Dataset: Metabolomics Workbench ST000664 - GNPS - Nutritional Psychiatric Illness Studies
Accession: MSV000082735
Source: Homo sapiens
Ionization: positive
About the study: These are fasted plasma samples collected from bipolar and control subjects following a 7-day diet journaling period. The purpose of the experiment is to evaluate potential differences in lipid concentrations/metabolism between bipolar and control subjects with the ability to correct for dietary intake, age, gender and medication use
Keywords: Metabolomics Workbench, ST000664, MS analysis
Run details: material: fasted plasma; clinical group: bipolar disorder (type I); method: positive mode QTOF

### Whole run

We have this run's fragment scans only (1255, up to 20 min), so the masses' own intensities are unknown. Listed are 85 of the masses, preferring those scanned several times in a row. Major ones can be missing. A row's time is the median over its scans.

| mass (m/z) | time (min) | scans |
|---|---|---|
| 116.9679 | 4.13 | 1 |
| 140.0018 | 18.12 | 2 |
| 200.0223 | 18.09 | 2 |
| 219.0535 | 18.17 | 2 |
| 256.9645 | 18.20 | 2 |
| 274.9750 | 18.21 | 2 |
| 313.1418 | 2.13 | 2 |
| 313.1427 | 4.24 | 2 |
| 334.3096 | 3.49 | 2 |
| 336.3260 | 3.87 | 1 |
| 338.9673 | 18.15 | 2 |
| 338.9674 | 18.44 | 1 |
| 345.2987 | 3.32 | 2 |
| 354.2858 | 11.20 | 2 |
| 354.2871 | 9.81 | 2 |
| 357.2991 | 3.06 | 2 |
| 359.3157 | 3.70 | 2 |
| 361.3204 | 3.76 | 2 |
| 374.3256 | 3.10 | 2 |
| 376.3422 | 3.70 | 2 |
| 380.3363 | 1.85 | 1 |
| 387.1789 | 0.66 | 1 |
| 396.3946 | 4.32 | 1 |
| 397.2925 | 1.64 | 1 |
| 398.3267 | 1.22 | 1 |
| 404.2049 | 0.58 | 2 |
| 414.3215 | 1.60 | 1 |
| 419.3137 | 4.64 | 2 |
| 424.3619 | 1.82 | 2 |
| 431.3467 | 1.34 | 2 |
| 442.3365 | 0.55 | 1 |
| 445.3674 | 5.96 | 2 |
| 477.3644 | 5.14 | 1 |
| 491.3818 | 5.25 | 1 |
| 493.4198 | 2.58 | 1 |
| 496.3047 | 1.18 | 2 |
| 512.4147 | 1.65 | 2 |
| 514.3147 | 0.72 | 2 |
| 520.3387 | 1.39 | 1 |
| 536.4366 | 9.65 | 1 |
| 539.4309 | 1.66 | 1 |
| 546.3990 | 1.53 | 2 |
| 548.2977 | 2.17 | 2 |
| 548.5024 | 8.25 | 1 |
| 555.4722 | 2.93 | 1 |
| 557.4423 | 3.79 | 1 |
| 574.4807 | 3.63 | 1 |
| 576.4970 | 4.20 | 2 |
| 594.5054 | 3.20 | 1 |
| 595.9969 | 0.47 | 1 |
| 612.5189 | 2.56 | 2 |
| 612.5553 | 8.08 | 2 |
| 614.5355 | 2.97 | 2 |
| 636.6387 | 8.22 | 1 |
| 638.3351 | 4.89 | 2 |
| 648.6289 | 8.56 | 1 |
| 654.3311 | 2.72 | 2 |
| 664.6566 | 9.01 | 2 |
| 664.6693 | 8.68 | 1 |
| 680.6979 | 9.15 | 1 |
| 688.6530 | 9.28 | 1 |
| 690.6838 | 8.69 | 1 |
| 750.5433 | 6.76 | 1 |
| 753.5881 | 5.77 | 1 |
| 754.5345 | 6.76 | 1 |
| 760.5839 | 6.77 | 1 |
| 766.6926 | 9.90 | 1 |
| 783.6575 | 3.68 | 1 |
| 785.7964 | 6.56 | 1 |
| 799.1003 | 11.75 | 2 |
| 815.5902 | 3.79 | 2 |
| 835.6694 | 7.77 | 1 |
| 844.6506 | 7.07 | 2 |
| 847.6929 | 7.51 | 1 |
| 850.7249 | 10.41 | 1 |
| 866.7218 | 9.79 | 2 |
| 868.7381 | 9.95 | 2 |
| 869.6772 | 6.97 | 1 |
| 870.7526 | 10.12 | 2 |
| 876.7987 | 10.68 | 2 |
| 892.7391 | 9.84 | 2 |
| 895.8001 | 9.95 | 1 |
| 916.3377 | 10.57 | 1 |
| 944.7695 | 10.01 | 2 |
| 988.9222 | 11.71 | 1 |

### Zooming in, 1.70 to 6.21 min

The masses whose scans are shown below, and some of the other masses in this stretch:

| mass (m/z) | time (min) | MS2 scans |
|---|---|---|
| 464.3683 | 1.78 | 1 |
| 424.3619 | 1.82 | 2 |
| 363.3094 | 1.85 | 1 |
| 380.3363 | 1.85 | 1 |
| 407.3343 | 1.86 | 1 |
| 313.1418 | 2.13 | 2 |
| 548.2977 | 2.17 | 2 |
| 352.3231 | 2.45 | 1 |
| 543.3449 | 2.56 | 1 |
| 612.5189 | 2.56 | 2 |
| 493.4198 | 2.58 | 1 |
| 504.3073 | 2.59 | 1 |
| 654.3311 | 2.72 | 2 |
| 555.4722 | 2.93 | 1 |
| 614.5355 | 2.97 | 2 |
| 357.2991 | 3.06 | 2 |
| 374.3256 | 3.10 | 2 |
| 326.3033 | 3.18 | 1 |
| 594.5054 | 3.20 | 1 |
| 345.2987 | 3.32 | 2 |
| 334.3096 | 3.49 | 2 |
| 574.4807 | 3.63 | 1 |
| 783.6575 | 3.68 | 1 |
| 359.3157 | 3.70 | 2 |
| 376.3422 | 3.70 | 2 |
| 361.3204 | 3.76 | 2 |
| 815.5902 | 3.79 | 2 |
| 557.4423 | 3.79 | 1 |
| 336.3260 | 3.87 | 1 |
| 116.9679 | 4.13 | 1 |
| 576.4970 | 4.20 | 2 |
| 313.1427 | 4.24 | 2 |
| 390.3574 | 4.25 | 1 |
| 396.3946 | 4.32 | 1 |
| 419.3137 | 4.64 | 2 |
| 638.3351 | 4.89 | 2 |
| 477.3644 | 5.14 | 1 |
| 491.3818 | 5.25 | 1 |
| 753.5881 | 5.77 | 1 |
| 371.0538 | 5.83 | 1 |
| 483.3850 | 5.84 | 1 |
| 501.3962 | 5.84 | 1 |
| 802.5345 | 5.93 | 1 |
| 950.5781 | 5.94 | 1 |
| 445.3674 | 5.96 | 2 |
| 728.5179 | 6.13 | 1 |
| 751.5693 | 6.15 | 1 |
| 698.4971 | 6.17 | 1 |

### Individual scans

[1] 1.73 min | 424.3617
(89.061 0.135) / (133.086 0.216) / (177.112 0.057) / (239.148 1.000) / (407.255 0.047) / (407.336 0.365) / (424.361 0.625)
[M+NH4]+ of C22H46O6; probably Laureth-5, CCCCCCCCCCCCOCCOCCOCCOCCOCCO or a near isomer. (p = 0.78).
Annotated peaks:
  239.148: C10H23O6+ (loss of C12H27N)
  407.336: C22H47O6+ (loss of NH3)
  424.361: C22H50NO6+ precursor

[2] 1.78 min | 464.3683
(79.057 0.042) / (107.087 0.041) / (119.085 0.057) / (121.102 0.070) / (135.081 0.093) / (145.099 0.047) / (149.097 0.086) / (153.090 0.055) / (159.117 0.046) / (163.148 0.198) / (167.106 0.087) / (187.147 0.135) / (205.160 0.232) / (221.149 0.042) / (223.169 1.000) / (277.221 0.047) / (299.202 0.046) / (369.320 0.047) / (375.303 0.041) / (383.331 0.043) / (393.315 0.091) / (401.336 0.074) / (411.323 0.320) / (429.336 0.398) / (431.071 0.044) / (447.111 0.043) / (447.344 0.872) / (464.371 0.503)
C28H50NO4+; most likely C28H46O4 as [M+NH4]+. No structure assigned. (p = 0.77).
Annotated peaks:
  119.085: C9H11+
  121.102: C9H13+
  135.081: C9H11O+
  149.097: C10H13O+
  153.090: C9H13O2+
  159.117: C12H15+
  163.148: C12H19+
  167.106: C10H15O2+
  205.160: C14H21O+
  223.169: C14H23O2+
  383.331: C27H43O+
  393.315: C28H41O+
  429.336: C28H45O3+ (loss of H2O + NH3)
  464.371: C28H50NO4+ precursor

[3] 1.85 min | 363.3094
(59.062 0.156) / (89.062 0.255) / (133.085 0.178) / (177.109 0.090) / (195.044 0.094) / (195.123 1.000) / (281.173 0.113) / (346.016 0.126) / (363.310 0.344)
Tentatively 3,6,9,12-Tetraoxatetracosan-1-ol, CCCCCCCCCCCCOCCOCCOCCOCCO or a related isomer (C20H42O5, [M+H]+). A better scan would help confirm this. (p = 0.56).
Annotated peaks:
  195.123: C8H19O5+ (loss of C12H24)
  363.310: C20H43O5+ precursor
Ranked candidates for C20H42O5 [M+H]+:
  3,6,9,12-Tetraoxatetracosan-1-ol, CCCCCCCCCCCCOCCOCCOCCOCCO (0.38)
  2-[2-[2-[2-(2-methylundecoxy)ethoxy]ethoxy]ethoxy]ethanol, CCCCCCCCCC(C)COCCOCCOCCOCCO (0.04)
  2-[2-[2-[2-(3-methylundecoxy)ethoxy]ethoxy]ethoxy]ethanol, CCCCCCCCC(C)CCOCCOCCOCCOCCO (0.04)
  2-[2-[2-(2-dodecan-2-yloxyethoxy)ethoxy]ethoxy]ethanol, CCCCCCCCCCC(C)OCCOCCOCCOCCO (0.03)
  2-[2-[2-[2-(3-ethyldecoxy)ethoxy]ethoxy]ethoxy]ethanol, CCCCCCCC(CC)CCOCCOCCOCCOCCO (0.03)
  something else (0.48)

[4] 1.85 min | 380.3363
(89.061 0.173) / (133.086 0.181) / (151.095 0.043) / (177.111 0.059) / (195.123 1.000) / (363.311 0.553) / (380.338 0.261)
Elutes with scan 3, and the two masses fit one molecule, C20H42O5, as [M+H]+ there and [M+NH4]+ here. [M+NH4]+ of C20H42O5; probably 3,6,9,12-Tetraoxatetracosan-1-ol, CCCCCCCCCCCCOCCOCCOCCOCCO or a near isomer. (p = 0.79).
Annotated peaks:
  195.123: C8H19O5+ (loss of C12H27N)
  363.311: C20H43O5+ (loss of NH3)
  380.338: C20H46NO5+ precursor

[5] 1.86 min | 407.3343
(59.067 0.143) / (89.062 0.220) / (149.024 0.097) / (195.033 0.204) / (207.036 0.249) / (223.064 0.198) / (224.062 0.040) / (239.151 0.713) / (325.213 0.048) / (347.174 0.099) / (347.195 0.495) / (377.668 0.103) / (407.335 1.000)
Comes out with scan 1, and together they fit one molecule, C22H46O6, as [M+NH4]+ there and [M+H]+ here. So this ion is probably C22H47O6+.

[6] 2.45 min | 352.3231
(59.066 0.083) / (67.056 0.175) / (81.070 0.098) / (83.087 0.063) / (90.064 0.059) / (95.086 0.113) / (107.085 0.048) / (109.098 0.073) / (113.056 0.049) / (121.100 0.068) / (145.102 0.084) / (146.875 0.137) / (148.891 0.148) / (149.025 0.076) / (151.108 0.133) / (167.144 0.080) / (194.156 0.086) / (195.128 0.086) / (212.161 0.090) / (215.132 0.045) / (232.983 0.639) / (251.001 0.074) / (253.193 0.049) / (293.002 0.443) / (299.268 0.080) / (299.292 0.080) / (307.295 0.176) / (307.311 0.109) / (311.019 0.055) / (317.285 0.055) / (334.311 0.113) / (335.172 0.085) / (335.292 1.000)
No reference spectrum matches. Formula: undetermined. Small ions: 167.144 C11H19O+, 151.108 C5H15N2O3+, 145.102 C11H13+, 95.086 C7H11+, 81.070 C6H9+.

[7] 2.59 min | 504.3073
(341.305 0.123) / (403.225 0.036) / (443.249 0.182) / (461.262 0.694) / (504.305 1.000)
The ion is C23H48NNaO7P+. A better scan would help confirm this.

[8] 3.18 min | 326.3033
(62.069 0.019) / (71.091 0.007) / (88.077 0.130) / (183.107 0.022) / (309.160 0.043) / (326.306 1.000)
Ion formula probably C20H40NO2+. (p = 0.84).
Annotated peaks:
  88.077: C4H10NO+
  326.306: C20H40NO2+ precursor
Ranked candidates:
  1-morpholin-4-ylhexadecan-1-one, CCCCCCCCCCCCCCCC(=O)N1CCOCC1 as [M+H]+ (0.11)
  N,N-bis(2-hydroxyethyl)hexadecanamide, CCCCCCCCCCCCCCCC(=O)N(CCO)CCO as [M+H-H2O]+ (0.05)
  something else (0.84)

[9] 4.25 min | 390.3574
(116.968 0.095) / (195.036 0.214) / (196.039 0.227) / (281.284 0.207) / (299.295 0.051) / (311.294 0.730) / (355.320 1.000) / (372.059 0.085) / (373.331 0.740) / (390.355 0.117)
The ion is C22H48NO4+. (p = 0.99).
Annotated peaks:
  281.284: C19H37O+
  299.295: C19H39O2+ (loss of C3H9NO2)
  311.294: C20H39O2+
  355.320: C22H43O3+ (loss of H2O + NH3)
  373.331: C22H45O4+ (loss of NH3)
  390.355: C22H48NO4+ precursor

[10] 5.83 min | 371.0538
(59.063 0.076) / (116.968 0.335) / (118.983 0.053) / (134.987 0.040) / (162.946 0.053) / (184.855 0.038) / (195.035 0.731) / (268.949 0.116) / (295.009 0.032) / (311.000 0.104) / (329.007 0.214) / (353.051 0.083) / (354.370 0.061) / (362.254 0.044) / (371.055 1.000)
Reads as metal adduct ion. (p = 0.78)

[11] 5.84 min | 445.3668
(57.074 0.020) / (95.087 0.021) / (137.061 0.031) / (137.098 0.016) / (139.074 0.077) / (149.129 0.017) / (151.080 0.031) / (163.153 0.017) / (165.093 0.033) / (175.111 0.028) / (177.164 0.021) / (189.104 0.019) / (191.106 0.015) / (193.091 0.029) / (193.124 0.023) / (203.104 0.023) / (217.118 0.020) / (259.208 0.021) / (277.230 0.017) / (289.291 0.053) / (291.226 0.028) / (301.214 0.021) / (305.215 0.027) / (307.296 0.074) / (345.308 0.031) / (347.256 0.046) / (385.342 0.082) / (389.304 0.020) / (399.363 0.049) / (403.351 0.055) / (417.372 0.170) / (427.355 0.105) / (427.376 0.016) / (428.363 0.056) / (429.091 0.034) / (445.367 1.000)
The ion is C29H49O3+. A better scan would help confirm this.

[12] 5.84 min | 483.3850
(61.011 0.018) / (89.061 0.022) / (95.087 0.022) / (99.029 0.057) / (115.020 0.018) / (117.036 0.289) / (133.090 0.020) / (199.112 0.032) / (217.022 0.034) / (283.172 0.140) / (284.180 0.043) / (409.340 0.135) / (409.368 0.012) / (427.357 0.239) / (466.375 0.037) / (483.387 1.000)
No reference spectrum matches. Formula: undetermined. Small ions: 95.087 C7H11+, 89.061 C4H9O2+.

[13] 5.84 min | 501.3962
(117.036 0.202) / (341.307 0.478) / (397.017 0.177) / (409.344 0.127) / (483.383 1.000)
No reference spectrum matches. Candidate ion formulas, none certain: C32H53O4+ 0.64. The first would be C32H52O4 as [M+H]+. If C32H53O4+: fragments: 483.383 C32H51O3+, 341.307 C21H41O3+.

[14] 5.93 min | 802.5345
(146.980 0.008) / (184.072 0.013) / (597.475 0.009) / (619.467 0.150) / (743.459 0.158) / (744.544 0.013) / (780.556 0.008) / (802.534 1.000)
Likely the lipid PC 36:5 (C44H78NO8P, [M+Na]+). (p = 0.85).
Annotated peaks:
  743.459: C41H69NaO8P+ (loss of C3H9N)
  802.534: C44H78NNaO8P+ precursor

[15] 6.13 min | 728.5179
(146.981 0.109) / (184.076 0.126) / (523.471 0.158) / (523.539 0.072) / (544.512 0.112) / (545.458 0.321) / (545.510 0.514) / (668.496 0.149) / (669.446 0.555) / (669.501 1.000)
Ion formula probably C38H76NNaO8P+. A better scan would help confirm this. (p = 0.73).
Annotated peaks:
  146.981: C2H5NaO4P+
  184.076: C12H10NO+
  544.512: C36H66NO2+
  669.446: C35H67NaO8P+ (loss of C3H9N)

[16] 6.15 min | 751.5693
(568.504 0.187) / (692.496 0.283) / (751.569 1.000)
The ion is C41H81N2NaO6P+. A better scan would help confirm this.

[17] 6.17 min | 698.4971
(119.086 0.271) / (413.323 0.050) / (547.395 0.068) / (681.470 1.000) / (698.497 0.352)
Ion formula probably C42H68NO7+. (p = 0.58).
Annotated peaks:
  119.086: C9H11+
  681.470: C42H65O7+ (loss of NH3)
  698.497: C42H68NO7+ precursor
Ranked candidates for C42H64O7 [M+NH4]+:
  CCCCCCCCCCCCCCCCCC(=O)OCC(O)C1OC(c2ccc(C)c(C)c2)OC2COC(c3ccc(C)c(C)c3)OC21 (0.14)
  something else (0.86)

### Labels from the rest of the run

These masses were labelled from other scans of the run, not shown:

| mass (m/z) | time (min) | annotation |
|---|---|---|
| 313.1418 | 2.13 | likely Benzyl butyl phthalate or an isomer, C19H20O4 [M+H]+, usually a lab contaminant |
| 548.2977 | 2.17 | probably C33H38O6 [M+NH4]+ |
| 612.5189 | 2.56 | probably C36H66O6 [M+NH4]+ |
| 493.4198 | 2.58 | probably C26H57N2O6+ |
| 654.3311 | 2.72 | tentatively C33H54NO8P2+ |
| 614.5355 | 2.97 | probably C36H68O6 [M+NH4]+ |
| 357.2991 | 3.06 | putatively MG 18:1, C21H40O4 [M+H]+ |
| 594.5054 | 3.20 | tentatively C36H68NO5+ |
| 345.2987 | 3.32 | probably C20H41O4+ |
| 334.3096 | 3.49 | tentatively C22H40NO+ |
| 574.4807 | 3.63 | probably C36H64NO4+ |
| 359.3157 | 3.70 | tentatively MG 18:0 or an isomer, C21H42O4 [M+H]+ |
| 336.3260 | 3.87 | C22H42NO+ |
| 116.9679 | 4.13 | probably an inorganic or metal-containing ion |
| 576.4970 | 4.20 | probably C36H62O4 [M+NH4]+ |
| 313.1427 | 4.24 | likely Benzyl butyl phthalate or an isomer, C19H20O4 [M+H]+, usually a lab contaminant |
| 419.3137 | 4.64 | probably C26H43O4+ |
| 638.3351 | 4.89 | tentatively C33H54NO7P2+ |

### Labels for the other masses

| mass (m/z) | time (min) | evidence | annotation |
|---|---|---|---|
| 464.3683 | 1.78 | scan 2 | probably C28H46O4 [M+NH4]+ |
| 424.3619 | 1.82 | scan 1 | likely Laureth-5 or an isomer, C22H46O6 [M+NH4]+, usually a lab contaminant |
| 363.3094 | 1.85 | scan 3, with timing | probably [M+H]+ of the molecule that gives 380.3363 (likely 3,6,9,12-Tetraoxatetracosan-1-ol or an isomer), usually a lab contaminant |
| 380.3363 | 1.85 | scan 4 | likely 3,6,9,12-Tetraoxatetracosan-1-ol or an isomer, C20H42O5 [M+NH4]+, usually a lab contaminant |
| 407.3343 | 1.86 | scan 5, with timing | probably [M+H]+ of the molecule that gives 424.3619 (likely Laureth-5 or an isomer), usually a lab contaminant |
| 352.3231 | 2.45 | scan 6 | unknown |
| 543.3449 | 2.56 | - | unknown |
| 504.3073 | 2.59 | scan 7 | probably C23H48NNaO7P+ |
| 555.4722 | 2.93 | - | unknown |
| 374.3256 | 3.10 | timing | probably [M+NH4]+ of the molecule that gives 357.2991 (putatively MG 18:1) |
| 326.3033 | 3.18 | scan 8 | tentatively C20H40NO2+ |
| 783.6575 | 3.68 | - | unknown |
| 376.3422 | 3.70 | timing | probably [M+NH4]+ of the molecule that gives 359.3157 (tentatively MG 18:0 or an isomer) |
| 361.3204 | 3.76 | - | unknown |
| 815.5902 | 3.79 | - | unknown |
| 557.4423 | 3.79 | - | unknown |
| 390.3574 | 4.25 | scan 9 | C22H48NO4+ |
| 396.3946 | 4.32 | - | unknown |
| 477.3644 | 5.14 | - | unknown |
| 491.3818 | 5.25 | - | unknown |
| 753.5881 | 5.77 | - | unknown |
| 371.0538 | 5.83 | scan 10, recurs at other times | probably a metal adduct ion (perhaps background, or a peak's tail) |
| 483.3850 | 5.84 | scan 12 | unknown |
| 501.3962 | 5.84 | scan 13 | unknown |
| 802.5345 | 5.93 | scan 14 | likely PC 36:5, C44H78NO8P [M+Na]+ |
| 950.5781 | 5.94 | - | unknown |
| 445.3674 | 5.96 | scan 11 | probably C29H49O3+ |
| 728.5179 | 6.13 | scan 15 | tentatively C38H76NNaO8P+ |
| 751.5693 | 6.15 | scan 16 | probably C41H81N2NaO6P+ |
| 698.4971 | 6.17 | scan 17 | tentatively C42H68NO7+ |

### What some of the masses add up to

- At 1.82 min, 2 masses probably come from one molecule, likely Laureth-5 or an isomer (C22H46O6), usually a lab contaminant: 424.3619 [M+NH4]+ and 407.3343 [M+H]+.
- At 1.85 min, 2 masses probably come from one molecule, likely 3,6,9,12-Tetraoxatetracosan-1-ol or an isomer (C20H42O5), usually a lab contaminant: 380.3363 [M+NH4]+ and 363.3094 [M+H]+.
- At 3.06 min, 2 masses probably come from one molecule, putatively MG 18:1 (C21H40O4): 357.2991 [M+H]+ and 374.3256 [M+NH4]+.
- At 3.70 min, 2 masses probably come from one molecule, tentatively MG 18:0 or an isomer (C21H42O4): 359.3157 [M+H]+ and 376.3422 [M+NH4]+.